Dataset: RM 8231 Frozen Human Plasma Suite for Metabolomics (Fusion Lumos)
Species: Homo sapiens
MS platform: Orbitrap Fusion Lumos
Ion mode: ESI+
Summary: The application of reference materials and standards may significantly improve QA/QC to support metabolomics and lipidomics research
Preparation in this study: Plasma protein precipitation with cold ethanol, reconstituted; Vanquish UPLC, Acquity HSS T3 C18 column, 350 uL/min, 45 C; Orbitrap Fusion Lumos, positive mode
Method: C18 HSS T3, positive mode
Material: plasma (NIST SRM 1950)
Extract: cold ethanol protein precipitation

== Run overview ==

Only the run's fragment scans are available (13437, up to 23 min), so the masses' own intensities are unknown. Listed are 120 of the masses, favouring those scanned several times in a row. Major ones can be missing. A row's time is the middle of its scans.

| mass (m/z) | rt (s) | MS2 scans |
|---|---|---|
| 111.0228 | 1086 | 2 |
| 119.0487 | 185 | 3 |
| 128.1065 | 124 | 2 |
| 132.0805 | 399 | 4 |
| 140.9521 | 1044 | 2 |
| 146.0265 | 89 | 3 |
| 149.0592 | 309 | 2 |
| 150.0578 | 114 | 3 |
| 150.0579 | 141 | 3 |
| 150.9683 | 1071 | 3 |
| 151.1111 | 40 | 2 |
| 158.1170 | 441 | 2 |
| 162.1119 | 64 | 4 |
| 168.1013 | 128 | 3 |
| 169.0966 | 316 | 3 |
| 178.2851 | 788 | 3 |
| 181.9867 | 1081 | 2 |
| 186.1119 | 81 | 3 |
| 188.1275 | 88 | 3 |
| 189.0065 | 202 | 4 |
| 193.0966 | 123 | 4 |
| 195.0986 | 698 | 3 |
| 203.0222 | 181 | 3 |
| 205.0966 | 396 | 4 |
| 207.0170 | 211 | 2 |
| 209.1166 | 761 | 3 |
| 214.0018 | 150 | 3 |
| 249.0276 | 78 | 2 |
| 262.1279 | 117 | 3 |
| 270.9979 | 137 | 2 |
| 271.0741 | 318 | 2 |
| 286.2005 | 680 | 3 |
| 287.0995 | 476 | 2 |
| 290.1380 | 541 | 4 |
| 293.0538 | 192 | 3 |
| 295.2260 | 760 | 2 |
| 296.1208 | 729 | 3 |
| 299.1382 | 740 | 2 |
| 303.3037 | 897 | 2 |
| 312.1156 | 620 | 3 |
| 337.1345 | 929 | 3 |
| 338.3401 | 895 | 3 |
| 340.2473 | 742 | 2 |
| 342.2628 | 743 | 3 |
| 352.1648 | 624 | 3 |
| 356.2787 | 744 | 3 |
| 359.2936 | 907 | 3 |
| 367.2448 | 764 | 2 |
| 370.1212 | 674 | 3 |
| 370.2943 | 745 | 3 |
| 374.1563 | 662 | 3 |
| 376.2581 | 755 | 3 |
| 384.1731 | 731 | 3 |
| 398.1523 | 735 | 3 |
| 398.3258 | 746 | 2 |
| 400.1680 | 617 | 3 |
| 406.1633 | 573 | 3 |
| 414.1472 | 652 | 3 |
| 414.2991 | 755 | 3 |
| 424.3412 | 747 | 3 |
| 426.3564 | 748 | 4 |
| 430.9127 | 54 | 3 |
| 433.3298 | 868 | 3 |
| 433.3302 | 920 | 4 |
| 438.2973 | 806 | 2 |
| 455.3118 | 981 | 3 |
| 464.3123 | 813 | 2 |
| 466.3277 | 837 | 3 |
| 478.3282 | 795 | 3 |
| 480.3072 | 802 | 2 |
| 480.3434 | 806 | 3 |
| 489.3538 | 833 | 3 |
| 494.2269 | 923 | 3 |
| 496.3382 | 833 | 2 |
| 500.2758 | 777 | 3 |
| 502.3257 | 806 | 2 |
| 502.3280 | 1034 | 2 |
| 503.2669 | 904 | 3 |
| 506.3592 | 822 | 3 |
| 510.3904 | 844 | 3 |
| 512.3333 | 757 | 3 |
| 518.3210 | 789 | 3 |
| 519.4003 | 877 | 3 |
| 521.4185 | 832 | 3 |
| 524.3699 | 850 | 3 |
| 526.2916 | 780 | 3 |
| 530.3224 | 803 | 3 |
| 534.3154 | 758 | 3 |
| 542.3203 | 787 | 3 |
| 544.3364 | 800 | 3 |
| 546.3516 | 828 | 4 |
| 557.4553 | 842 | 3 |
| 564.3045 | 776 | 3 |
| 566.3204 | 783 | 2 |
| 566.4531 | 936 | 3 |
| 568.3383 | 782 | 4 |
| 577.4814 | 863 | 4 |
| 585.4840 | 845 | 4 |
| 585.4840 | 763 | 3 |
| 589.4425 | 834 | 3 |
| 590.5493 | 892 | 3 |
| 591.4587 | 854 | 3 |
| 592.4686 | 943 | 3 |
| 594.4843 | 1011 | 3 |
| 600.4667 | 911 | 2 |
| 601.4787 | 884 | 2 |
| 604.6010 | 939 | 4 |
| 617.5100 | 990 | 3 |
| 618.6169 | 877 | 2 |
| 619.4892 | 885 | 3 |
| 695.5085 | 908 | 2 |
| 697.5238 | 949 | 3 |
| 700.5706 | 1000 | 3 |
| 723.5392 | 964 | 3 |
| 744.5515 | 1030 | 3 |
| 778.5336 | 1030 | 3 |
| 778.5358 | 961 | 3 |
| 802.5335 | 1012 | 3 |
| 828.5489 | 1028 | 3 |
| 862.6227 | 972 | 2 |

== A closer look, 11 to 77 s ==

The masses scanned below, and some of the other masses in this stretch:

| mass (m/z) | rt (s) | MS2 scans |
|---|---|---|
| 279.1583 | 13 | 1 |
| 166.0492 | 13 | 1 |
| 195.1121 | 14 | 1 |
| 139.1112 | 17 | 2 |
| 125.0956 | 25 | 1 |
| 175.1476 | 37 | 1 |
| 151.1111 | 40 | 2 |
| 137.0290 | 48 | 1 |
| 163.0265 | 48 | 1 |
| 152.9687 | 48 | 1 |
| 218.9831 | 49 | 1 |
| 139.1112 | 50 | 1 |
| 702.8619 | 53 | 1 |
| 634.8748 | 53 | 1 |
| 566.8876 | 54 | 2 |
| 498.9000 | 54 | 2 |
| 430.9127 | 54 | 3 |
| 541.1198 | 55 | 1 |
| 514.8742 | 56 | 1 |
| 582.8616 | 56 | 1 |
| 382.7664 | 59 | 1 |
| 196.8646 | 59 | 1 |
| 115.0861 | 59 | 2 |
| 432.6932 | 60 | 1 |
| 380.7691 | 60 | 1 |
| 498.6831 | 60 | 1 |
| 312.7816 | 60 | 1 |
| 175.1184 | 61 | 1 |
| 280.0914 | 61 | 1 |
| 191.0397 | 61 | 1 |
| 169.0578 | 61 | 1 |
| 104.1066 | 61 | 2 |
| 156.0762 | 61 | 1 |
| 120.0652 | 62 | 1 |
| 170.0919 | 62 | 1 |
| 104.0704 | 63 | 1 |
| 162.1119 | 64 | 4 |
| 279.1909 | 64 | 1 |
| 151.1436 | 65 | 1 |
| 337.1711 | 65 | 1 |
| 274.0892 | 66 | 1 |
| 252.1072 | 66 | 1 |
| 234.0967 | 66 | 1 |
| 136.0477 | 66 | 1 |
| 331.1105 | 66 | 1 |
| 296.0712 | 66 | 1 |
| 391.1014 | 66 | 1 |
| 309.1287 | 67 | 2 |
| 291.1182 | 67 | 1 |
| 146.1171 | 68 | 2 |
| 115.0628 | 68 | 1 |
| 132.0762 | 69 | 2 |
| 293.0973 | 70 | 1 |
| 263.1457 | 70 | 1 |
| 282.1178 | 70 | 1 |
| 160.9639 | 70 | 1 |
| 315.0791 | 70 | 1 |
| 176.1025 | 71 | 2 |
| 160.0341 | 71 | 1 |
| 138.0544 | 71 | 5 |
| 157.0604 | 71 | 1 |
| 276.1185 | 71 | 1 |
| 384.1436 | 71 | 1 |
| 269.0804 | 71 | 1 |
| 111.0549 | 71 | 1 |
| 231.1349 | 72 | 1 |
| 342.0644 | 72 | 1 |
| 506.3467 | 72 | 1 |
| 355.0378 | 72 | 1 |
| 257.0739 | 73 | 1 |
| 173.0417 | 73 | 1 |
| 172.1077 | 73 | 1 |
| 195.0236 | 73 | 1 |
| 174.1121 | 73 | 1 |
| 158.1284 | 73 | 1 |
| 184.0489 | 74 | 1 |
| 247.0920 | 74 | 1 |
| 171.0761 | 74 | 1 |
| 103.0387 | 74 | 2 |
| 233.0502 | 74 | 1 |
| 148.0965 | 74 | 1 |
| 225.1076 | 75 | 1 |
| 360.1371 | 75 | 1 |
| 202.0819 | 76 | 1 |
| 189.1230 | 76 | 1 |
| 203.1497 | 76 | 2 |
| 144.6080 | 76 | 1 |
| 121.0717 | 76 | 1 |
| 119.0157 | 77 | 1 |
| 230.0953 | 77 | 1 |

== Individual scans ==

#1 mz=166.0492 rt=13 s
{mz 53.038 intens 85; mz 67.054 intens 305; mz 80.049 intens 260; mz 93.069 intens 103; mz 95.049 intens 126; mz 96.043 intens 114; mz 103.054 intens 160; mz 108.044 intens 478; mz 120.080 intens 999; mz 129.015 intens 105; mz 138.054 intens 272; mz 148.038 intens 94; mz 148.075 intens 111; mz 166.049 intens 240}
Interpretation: Ion formula probably C8H8NO3+. Estimated probability 0.83.
Peaks: 53.038 = C4H5+ (loss of C4H3NO3); 67.054 = C5H7+ (loss of C3HNO3); 80.049 = C5H6N+ (loss of C3H2O3); 95.049 = C6H7O+ (loss of C2HNO2); 96.043 = C5H6NO+ (loss of C3H2O2); 108.044 = C6H6NO+ (loss of C2H2O2); 138.054 = C7H8NO2+ (loss of CO); 148.038 = C8H6NO2+ (loss of H2O); 166.049 = precursor

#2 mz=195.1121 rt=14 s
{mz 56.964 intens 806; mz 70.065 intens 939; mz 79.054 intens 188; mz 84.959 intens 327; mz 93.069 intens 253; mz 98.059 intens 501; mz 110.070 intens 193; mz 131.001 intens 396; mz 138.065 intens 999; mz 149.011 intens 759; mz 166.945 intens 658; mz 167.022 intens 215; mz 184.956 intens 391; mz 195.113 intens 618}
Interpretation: Ion formula probably C10H15N2O2+. Some main peaks are unassigned, so the spectrum may be mixed.

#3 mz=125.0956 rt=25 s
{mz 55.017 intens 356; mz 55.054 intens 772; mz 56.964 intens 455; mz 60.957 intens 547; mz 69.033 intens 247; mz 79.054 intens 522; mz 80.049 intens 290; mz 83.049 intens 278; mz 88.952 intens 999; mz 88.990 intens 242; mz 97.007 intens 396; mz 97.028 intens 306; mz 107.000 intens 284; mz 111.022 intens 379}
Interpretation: Ion formula probably C8H13O+. Some main peaks are unassigned, so the spectrum may be mixed.

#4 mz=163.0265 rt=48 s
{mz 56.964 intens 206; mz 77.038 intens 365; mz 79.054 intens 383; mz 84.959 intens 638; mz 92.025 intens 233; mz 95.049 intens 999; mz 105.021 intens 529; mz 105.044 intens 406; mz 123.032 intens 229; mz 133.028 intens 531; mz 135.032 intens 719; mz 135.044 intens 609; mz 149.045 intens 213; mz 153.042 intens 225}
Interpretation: Losses from the precursor: CO to 135.032. No formula scored well. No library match.

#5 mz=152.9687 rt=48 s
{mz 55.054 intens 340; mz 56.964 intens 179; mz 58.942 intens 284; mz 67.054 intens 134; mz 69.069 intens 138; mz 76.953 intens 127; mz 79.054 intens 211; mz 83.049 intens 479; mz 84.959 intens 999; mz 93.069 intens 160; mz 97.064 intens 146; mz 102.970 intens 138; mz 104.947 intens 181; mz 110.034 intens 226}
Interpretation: No formula scored well. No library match.

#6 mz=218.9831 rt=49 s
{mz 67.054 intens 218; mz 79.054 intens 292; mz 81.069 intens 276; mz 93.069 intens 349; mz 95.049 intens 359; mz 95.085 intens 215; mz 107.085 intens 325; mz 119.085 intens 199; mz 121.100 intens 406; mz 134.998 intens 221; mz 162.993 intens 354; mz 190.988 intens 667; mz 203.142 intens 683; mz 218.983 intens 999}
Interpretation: Ion formula probably C7H4N2NaO3S+. The call may need more than this one scan. Some main peaks are unassigned, so the spectrum may be mixed.

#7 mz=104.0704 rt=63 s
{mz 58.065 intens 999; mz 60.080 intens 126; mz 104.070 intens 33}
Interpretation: Ion C4H10NO2+, likely [M+H]+ of C4H9NO2; structure open. Estimated probability 0.98.
Structure candidates for C4H9NO2 [M+H]+, most likely first: 2-aminobutyric acid, CCC(N)C(=O)O (0.14); Dimethylglycine, CN(C)CC(=O)O (0.04); N-Ethylglycine, CCNCC(=O)O (0.03); something else (0.79)
Peaks: 58.065 = C3H8N+ (loss of CH2O2); 60.080 = C3H10N+ (loss of CO2); 104.070 = precursor

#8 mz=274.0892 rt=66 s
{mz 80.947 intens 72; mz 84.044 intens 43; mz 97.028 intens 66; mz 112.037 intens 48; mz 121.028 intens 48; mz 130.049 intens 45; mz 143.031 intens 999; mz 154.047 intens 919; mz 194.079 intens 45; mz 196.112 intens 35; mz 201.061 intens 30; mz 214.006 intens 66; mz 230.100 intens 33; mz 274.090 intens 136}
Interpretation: [M+Na]+ of C9H17NO7, probably CC(NC(C=O)C(O)C(O)C(O)CO)C(=O)O. Estimated probability 0.80.
Structure candidates for C9H17NO7 [M+Na]+, most likely first: CC(NC(C=O)C(O)C(O)C(O)CO)C(=O)O (0.80); CC(NC1C(O)OC(CO)C(O)C1O)C(=O)O (in silico) (0.03); something else (0.17)
Peaks: 84.044 = C4H6NO+ (loss of C5H11NaO6); 97.028 = C5H5O2+; 112.037 = C3H7NNaO2+ (loss of C6H10O5); 121.028 = C7H5O2+; 130.049 = C5H8NO3+ (loss of C4H9NaO4); 143.031 = C4H8NaO4+ (loss of C5H9NO3); 154.047 = C5H9NNaO3+ (loss of C4H8O4); 274.090 = precursor

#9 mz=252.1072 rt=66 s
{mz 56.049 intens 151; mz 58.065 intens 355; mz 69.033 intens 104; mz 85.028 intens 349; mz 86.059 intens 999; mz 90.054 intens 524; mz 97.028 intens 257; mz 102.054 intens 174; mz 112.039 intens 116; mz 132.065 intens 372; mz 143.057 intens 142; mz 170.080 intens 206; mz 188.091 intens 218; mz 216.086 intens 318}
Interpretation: Comes out with scan 8, and the two masses fit one molecule, C9H17NO7, as [M+Na]+ there and [M+H]+ here. So this ion is probably C9H18NO7+.
Peaks: 56.049 = C3H6N+ (loss of C6H12O7); 58.065 = C3H8N+ (loss of C6H10O7); 69.033 = C4H5O+ (loss of C5H13NO6); 85.028 = C4H5O2+ (loss of C5H13NO5); 86.059 = C4H8NO+ (loss of C5H10O6); 90.054 = C3H8NO2+ (loss of C6H10O5); 97.028 = C5H5O2+; 102.054 = C4H8NO2+ (loss of C5H10O5); 112.039 = C5H6NO2+; 132.065 = C5H10NO3+ (loss of C4H8O4); 170.080 = C8H12NO3+; 188.091 = C8H14NO4+ (loss of CH2O2 + H2O); 216.086 = C9H14NO5+ (loss of 2 H2O)

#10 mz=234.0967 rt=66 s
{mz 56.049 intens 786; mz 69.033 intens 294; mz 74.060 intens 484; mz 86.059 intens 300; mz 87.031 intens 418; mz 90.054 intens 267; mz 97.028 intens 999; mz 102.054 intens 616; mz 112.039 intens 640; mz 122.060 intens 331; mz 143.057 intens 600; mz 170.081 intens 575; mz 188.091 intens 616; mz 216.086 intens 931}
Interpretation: Composition C9H16NO6+; not identified further. Estimated probability 1.00. Class: Carboxylic acids and derivatives.
Peaks: 56.049 = C3H6N+ (loss of C6H10O6); 69.033 = C4H5O+ (loss of C5H11NO5); 74.060 = C3H8NO+ (loss of C6H8O5); 86.059 = C4H8NO+ (loss of C5H8O5); 90.054 = C3H8NO2+ (loss of C6H8O4); 97.028 = C5H5O2+ (loss of C4H11NO4); 102.054 = C4H8NO2+ (loss of C5H8O4); 112.039 = C5H6NO2+ (loss of C4H10O4); 122.060 = C7H8NO+; 170.081 = C8H12NO3+ (loss of CH2O2 + H2O); 188.091 = C8H14NO4+ (loss of CH2O2); 216.086 = C9H14NO5+ (loss of H2O)

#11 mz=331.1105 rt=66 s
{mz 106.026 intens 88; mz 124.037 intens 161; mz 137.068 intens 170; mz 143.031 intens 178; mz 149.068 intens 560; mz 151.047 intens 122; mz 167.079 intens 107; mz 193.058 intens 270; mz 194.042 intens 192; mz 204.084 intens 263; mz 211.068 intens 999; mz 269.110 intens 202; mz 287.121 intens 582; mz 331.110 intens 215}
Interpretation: Ion C11H20N2NaO8+, likely [M+Na]+ of C11H20N2O8; structure open. Estimated probability 0.98. Class: Carboxylic acids and derivatives.
Structure candidates for C11H20N2O8 [M+Na]+, most likely first: NC(=O)CCC(NC(C=O)C(O)C(O)C(O)CO)C(=O)O (in silico) (0.18); something else (0.82)
Peaks: 106.026 = C4H5NNaO+; 124.037 = C4H7NNaO2+; 137.068 = C5H10N2NaO+ (loss of C6H10O7); 143.031 = C4H8NaO4+ (loss of C7H12N2O4); 149.068 = C6H10N2NaO+ (loss of C5H10O7); 151.047 = C5H8N2NaO2+ (loss of C6H12O6); 167.079 = C6H12N2NaO2+ (loss of C5H8O6); 193.058 = C7H10N2NaO3+ (loss of C4H10O5); 194.042 = C7H9NNaO4+ (loss of C4H11NO4); 204.084 = C6H15NNaO5+ (loss of C5H5NO3); 211.068 = C7H12N2NaO4+ (loss of C4H8O4); 331.110 = precursor

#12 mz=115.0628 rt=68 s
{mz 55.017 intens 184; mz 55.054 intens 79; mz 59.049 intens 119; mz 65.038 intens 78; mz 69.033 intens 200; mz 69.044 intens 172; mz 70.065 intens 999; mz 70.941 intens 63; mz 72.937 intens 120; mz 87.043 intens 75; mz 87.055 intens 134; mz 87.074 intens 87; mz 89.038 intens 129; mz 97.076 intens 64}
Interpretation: Small ions: 87.043 C4H7O2+, 70.065 C4H8N+, 69.044 C3H5N2+, 69.033 C4H5O+, 59.049 C3H7O+, 55.054 C4H7+, 55.017 C3H3O+. No formula scored well. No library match.

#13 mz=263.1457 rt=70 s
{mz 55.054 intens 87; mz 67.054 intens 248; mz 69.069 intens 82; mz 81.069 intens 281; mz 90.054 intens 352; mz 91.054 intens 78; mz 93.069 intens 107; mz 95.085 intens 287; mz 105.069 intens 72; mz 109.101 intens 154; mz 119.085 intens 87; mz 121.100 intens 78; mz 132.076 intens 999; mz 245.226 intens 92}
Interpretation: Composition C8H19N6O4+; not identified further. Estimated probability 0.94.
Peaks: 55.054 = C4H7+; 90.054 = C3H8NO2+ (loss of C5H11N5O2); 132.076 = C4H10N3O2+ (loss of C4H9N3O2)

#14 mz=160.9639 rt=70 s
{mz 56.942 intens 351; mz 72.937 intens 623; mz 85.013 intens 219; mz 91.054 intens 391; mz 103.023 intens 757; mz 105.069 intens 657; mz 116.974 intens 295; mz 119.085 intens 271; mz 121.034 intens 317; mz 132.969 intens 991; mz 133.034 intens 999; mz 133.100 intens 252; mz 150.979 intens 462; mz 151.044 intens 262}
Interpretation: Losses from the precursor: CO to 132.969, CO2 to 116.974. No formula scored well. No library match.

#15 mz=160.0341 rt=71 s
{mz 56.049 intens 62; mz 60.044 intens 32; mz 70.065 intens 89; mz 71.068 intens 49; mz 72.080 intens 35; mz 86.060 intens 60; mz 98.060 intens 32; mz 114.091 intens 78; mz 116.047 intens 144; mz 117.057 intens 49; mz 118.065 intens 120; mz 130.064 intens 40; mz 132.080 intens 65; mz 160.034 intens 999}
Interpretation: Small ions: 60.044 C2H6NO+. No formula scored well. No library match.

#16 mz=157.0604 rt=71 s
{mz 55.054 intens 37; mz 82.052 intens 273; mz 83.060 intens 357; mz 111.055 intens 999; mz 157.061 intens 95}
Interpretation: Composition C6H9N2O3+; not identified further. Estimated probability 1.00. Class: Azoles.
Peaks: 83.060 = C4H7N2+ (loss of C2H2O3); 111.055 = C5H7N2O+ (loss of CH2O2); 157.061 = precursor

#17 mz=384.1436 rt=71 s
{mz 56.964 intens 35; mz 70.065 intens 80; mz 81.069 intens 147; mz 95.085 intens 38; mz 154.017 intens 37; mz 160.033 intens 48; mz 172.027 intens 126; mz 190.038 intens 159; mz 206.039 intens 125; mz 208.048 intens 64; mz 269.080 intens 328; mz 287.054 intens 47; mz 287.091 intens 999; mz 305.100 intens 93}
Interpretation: Small ions: 81.069 C6H9+, 70.065 C4H8N+. No formula scored well. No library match.

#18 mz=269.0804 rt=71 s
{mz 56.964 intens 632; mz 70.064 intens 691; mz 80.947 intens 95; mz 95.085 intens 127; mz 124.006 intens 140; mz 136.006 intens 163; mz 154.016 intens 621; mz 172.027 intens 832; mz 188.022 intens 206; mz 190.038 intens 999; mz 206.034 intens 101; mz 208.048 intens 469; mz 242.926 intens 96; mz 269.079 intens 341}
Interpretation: Probably not a sample metabolite as such: calcium adduct ion, CaC10H17N2O4+. Estimated probability 0.62.

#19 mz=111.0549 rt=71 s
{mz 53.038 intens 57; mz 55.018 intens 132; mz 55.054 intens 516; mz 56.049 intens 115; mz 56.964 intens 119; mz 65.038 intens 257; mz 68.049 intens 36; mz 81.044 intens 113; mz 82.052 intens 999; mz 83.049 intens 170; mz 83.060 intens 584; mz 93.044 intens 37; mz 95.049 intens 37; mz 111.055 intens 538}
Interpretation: Composition C5H7N2O+; not identified further. Estimated probability 1.00. Class: Azoles. Possibly formed in the source.
Peaks: 53.038 = C4H5+ (loss of CH2N2O); 55.018 = C3H3O+ (loss of C2H4N2); 55.054 = C4H7+ (loss of CN2O); 56.049 = C3H6N+ (loss of C2HNO); 81.044 = C4H5N2+ (loss of CH2O); 83.060 = C4H7N2+ (loss of CO); 111.055 = precursor

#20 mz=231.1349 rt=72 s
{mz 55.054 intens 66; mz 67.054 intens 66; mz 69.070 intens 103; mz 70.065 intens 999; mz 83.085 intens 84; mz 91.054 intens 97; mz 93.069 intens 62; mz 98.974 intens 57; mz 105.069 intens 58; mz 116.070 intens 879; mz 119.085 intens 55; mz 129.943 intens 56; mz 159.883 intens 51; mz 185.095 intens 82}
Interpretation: Possibly a dimer of the ion at 116.070. Small ions: 119.085 C9H11+, 116.070 C5H10NO2+, 105.069 C8H9+, 93.069 C7H9+, 91.054 C7H7+, 83.085 C6H11+, 70.065 C4H8N+, 69.070 C5H9+, 67.054 C5H7+, 55.054 C4H7+. No formula scored well. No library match.

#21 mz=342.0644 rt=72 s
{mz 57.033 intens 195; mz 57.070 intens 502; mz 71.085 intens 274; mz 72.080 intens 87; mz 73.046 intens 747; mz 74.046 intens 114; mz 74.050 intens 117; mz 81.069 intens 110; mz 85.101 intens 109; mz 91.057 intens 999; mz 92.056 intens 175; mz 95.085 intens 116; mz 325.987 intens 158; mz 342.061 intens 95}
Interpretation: Small ions: 95.085 C7H11+, 85.101 C6H13+, 81.069 C6H9+, 72.080 C4H10N+, 71.085 C5H11+, 57.070 C4H9+, 57.033 C3H5O+. No formula scored well. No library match.

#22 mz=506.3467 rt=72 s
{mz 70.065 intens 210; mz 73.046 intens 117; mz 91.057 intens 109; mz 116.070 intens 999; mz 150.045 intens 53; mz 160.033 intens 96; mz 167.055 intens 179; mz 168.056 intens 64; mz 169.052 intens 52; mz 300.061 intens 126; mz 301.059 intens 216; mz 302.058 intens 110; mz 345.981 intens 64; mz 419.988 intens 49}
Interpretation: Small ions: 167.055 C6H7N4O2+, 116.070 C5H10NO2+, 70.065 C4H8N+. No formula scored well. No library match.

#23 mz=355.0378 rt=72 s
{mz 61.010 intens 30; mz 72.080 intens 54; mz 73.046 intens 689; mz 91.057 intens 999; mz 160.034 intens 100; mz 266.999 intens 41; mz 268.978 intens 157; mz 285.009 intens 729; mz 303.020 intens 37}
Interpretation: Likely siloxane background ion. Estimated probability 0.95.

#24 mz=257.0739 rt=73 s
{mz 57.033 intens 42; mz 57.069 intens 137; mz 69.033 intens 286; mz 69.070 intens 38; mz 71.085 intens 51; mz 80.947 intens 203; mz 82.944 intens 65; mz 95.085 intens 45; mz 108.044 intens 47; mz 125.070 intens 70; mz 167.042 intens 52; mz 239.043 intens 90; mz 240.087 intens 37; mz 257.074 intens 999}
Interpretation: Ion formula probably C8H14N2NaO6+. Possibly formed in the source. Estimated probability 0.65.
Peaks: 57.033 = C3H5O+; 57.069 = C4H9+; 69.033 = C4H5O+ (loss of C4H9N2NaO5); 69.070 = C5H9+ (loss of C3H5N2NaO6); 71.085 = C5H11+ (loss of C3H3N2NaO6); 95.085 = C7H11+ (loss of CH3N2NaO6); 108.044 = C6H6NO+; 125.070 = C6H9N2O+ (loss of C2H5NaO5); 167.042 = C5H8N2NaO3+ (loss of C3H6O3); 257.074 = precursor

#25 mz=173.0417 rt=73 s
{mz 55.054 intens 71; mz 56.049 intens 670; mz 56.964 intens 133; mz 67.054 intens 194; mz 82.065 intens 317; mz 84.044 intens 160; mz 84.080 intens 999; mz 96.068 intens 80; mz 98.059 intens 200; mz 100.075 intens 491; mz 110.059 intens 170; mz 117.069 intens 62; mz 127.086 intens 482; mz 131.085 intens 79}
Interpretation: No formula scored well. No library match.

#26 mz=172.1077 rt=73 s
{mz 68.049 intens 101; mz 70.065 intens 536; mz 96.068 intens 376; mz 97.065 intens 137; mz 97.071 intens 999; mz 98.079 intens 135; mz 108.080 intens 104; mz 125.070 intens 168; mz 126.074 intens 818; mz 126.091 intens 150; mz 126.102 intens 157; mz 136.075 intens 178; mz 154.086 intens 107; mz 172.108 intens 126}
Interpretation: Composition C7H14N3O2+; not identified further. A better scan would help confirm this.

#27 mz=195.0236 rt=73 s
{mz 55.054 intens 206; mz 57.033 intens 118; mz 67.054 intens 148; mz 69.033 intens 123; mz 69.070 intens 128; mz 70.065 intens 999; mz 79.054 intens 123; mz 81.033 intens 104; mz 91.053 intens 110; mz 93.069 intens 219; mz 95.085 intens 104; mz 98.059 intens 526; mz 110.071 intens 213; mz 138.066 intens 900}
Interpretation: Small ions: 81.033 C5H5O+, 79.054 C6H7+, 69.033 C4H5O+. No formula scored well. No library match.

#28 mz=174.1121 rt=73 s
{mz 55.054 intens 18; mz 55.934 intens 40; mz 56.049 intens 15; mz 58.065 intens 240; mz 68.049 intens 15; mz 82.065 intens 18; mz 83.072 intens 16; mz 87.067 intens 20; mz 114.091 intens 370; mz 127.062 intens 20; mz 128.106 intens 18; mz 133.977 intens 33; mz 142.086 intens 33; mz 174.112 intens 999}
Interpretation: Composition C8H16NO3+; not identified further. Estimated probability 0.98.
Structure candidates for C8H16NO3 [M]+, most likely first: COC(=O)C1C(O)CC[N+]1(C)C (in silico) (0.06); COC(=O)C1CC(O)C[N+]1(C)C (in silico) (0.05); (4,4-dimethylmorpholin-4-ium-2-yl) acetate, CC(=O)OC1C[N+](C)(C)CCO1 (0.03); something else (0.86)
Peaks: 55.054 = C4H7+ (loss of C4H9NO3); 56.049 = C3H6N+ (loss of C5H10O3); 58.065 = C3H8N+ (loss of C5H8O3); 68.049 = C4H6N+ (loss of C4H10O3); 82.065 = C5H8N+ (loss of C3H8O3); 114.091 = C6H12NO+ (loss of C2H4O2); 128.106 = C7H14NO+ (loss of CH2O2); 142.086 = C7H12NO2+ (loss of CH4O); 174.112 = precursor

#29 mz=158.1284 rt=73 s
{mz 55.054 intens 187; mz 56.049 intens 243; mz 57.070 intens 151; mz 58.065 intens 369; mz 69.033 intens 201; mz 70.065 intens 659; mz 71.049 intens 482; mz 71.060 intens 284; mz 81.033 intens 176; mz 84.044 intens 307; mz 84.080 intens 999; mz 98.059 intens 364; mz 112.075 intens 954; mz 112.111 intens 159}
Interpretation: Composition C7H16N3O+; not identified further. Possibly formed in the source. Estimated probability 0.98.
Peaks: 55.054 = C4H7+ (loss of C3H9N3O); 56.049 = C3H6N+ (loss of C4H10N2O); 57.070 = C4H9+ (loss of C3H7N3O); 58.065 = C3H8N+ (loss of C4H8N2O); 69.033 = C4H5O+ (loss of C3H11N3); 70.065 = C4H8N+ (loss of C3H8N2O); 71.049 = C4H7O+ (loss of C3H9N3); 71.060 = C3H7N2+ (loss of C4H9NO); 81.033 = C5H5O+; 84.044 = C4H6NO+ (loss of C3H10N2); 84.080 = C5H10N+ (loss of C2H6N2O); 98.059 = C5H8NO+ (loss of C2H8N2); 112.075 = C6H10NO+ (loss of CH6N2)

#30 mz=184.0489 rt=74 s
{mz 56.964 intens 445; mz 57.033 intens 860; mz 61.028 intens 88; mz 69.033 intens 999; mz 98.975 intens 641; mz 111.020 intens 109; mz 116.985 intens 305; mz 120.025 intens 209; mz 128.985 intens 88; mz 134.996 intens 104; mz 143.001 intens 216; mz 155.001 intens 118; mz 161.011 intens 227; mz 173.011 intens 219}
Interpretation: Small ions: 61.028 C2H5O2+. No formula scored well. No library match.

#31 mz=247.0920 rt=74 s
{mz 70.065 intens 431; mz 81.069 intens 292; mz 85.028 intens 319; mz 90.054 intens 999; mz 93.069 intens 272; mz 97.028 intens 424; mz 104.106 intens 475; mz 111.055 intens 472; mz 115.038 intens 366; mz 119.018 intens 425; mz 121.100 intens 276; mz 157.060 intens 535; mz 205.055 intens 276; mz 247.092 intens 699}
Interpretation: [M+H]+ of C9H14N2O6; best candidate, uncertain: 5,6-Dihydrouridine, O=C1CCN(C2OC(CO)C(O)C2O)C(=O)N1. Estimated probability 0.56.
Structure candidates for C9H14N2O6 [M+H]+, most likely first: 5,6-Dihydrouridine, O=C1CCN(C2OC(CO)C(O)C2O)C(=O)N1 (0.56); something else (0.44)
Peaks: 70.065 = C4H8N+ (loss of C5H7NO6); 81.069 = C6H9+ (loss of C3H6N2O6); 85.028 = C4H5O2+ (loss of C5H10N2O4); 90.054 = C3H8NO2+ (loss of C6H7NO4); 93.069 = C7H9+ (loss of C2H6N2O6); 97.028 = C5H5O2+ (loss of C4H10N2O4); 111.055 = C5H7N2O+ (loss of C4H8O5); 115.038 = C5H7O3+ (loss of C4H8N2O3); 157.060 = C6H9N2O3+ (loss of C3H6O3); 247.092 = precursor

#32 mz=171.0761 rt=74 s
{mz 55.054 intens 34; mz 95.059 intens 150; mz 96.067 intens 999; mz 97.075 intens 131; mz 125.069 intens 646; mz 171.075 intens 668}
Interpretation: [M+H]+ of C7H10N2O3; best candidate, uncertain: 1-methyl-5-imidazolelactic acid, Cn1cncc1CC(O)C(=O)O. Estimated probability 0.63. Class: Azoles.
Structure candidates for C7H10N2O3 [M+H]+, most likely first: 1-methyl-5-imidazolelactic acid, Cn1cncc1CC(O)C(=O)O (0.63); 2-hydroxy-3-(1-methylimidazol-4-yl)propanoic acid, Cn1cnc(CC(O)C(=O)O)c1 (0.07); something else (0.30)
Peaks: 95.059 = C5H7N2+ (loss of C2H4O3); 97.075 = C5H9N2+ (loss of C2H2O3); 125.069 = C6H9N2O+ (loss of CH2O2); 171.075 = precursor

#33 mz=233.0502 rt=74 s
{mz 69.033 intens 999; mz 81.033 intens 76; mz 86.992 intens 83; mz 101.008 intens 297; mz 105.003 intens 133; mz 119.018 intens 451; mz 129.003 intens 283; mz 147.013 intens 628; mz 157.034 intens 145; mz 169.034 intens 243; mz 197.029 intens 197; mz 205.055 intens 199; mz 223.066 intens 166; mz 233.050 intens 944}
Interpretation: Losses from the precursor: CO to 205.055, 2 H2O to 197.029, CH2O2 + H2O to 169.034, C5H8O4 to 101.008. No formula scored well. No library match.

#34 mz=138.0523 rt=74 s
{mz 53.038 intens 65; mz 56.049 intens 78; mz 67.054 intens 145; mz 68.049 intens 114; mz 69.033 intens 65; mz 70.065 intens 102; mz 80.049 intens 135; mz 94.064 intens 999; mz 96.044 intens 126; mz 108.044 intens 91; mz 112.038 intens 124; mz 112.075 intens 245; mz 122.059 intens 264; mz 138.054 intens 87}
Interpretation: Composition C5H9NNaO2+; not identified further. Another ion of the same compound would help confirm this.

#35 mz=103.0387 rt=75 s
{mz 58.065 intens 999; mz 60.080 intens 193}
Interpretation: Composition C4H7O3+; not identified further. Another ion of the same compound would help confirm this. Some main peaks are unassigned, so the spectrum may be mixed.

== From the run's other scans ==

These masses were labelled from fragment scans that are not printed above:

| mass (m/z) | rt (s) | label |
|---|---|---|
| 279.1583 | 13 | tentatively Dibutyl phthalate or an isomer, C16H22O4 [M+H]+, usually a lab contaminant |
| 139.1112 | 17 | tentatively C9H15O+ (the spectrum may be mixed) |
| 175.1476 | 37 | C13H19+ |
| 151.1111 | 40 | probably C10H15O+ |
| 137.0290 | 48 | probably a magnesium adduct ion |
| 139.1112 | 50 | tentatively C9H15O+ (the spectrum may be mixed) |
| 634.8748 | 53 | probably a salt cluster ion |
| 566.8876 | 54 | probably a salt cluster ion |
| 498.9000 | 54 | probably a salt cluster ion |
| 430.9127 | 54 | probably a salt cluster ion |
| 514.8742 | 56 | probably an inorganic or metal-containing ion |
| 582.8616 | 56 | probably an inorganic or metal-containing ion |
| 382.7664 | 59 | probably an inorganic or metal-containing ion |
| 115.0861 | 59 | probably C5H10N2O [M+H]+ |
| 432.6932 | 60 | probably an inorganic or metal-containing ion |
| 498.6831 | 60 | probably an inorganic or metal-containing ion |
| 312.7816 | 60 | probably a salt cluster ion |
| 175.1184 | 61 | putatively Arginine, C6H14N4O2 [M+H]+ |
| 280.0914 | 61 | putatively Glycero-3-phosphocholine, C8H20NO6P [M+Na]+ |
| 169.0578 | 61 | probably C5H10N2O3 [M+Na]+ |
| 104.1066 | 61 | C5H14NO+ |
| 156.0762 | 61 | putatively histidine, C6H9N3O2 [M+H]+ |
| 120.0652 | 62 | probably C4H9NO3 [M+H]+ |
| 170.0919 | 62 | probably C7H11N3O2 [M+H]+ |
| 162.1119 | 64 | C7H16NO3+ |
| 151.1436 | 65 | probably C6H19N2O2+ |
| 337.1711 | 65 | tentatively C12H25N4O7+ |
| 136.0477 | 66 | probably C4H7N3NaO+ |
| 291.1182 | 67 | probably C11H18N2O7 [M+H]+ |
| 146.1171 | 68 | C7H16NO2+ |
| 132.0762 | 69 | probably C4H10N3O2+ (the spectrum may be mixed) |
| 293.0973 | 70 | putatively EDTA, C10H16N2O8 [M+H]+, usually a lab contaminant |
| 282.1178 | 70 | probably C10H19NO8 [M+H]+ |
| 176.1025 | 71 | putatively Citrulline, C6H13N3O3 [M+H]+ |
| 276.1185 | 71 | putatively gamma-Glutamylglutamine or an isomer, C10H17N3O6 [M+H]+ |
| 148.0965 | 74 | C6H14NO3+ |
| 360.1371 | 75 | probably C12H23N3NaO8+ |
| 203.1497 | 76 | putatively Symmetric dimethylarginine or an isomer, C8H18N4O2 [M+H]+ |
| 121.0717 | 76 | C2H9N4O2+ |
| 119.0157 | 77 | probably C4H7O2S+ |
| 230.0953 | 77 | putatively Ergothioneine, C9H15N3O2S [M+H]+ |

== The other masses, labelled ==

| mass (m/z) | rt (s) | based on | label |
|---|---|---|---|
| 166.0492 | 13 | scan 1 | tentatively C8H8NO3+ |
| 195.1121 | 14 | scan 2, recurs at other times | tentatively C10H15N2O2+ (the spectrum may be mixed) (perhaps background, or a peak's tail) |
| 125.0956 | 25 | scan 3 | tentatively C8H13O+ (the spectrum may be mixed) |
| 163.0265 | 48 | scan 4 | no label |
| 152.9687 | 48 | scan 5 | no label |
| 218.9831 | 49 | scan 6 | tentatively C7H4N2NaO3S+ (the spectrum may be mixed) |
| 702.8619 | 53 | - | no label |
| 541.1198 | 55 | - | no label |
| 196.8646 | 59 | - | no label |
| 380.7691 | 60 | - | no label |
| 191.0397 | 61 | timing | probably [M+2Na-H]+ of the molecule that gives 169.0578 (C5H10N2O3) |
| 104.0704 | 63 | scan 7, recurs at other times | probably C4H9NO2 [M+H]+ (perhaps background, or a peak's tail) |
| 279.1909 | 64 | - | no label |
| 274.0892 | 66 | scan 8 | likely CC(NC(C=O)C(O)C(O)C(O)CO)C(=O)O, C9H17NO7 [M+Na]+ |
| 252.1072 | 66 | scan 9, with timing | probably [M+H]+ of the molecule that gives 274.0892 (likely CC(NC(C=O)C(O)C(O)C(O)CO)C(=O)O) |
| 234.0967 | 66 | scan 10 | C9H16NO6+ |
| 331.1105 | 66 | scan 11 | probably C11H20N2O8 [M+Na]+ |
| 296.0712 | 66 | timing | probably [M+2Na-H]+ of the molecule that gives 274.0892 (likely CC(NC(C=O)C(O)C(O)C(O)CO)C(=O)O) |
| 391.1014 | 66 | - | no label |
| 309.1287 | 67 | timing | probably [M+H]+ of the molecule that gives 331.1105 (C11H20N2O8) |
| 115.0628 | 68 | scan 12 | no label |
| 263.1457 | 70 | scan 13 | C8H19N6O4+ |
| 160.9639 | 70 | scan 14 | no label |
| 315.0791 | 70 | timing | probably [M+Na]+ of the molecule that gives 293.0973 (putatively EDTA), usually a lab contaminant |
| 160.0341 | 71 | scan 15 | no label |
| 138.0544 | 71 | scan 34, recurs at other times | probably C5H9NNaO2+ (perhaps background, or a peak's tail) |
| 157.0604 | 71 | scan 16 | C6H9N2O3+ |
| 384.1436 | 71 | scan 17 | no label |
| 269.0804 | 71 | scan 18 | probably a calcium adduct ion |
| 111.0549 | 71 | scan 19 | C5H7N2O+ |
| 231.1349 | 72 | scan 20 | no label |
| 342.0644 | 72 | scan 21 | no label |
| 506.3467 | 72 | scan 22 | no label |
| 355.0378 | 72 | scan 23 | probably a siloxane background ion |
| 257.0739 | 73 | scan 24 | tentatively C8H14N2NaO6+ |
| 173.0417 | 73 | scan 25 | no label |
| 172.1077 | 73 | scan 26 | probably C7H14N3O2+ |
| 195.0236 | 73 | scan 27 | no label |
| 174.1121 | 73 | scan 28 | C8H16NO3+ |
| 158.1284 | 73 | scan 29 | C7H16N3O+ |
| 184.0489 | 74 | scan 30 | no label |
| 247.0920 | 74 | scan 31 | tentatively 5,6-Dihydrouridine, C9H14N2O6 [M+H]+ |
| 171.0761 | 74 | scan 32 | tentatively 1-methyl-5-imidazolelactic acid, C7H10N2O3 [M+H]+ |
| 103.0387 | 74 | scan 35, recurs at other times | probably C4H7O3+ (the spectrum may be mixed) (perhaps background, or a peak's tail) |
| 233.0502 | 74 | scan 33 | no label |
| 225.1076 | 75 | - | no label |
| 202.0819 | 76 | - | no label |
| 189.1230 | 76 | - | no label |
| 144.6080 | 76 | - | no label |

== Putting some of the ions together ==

- At 61 s, 2 masses probably come from one molecule, C5H10N2O3: 169.0578 [M+Na]+ and 191.0397 [M+2Na-H]+.
- At 66 s, 3 masses probably come from one molecule, likely CC(NC(C=O)C(O)C(O)C(O)CO)C(=O)O (C9H17NO7): 274.0892 [M+Na]+, 252.1072 [M+H]+ and 296.0712 [M+2Na-H]+.
- At 66 s, 2 masses probably come from one molecule, C11H20N2O8: 331.1105 [M+Na]+ and 309.1287 [M+H]+.
- At 70 s, 2 masses probably come from one molecule, putatively EDTA (C10H16N2O8), usually a lab contaminant: 293.0973 [M+H]+ and 315.0791 [M+Na]+.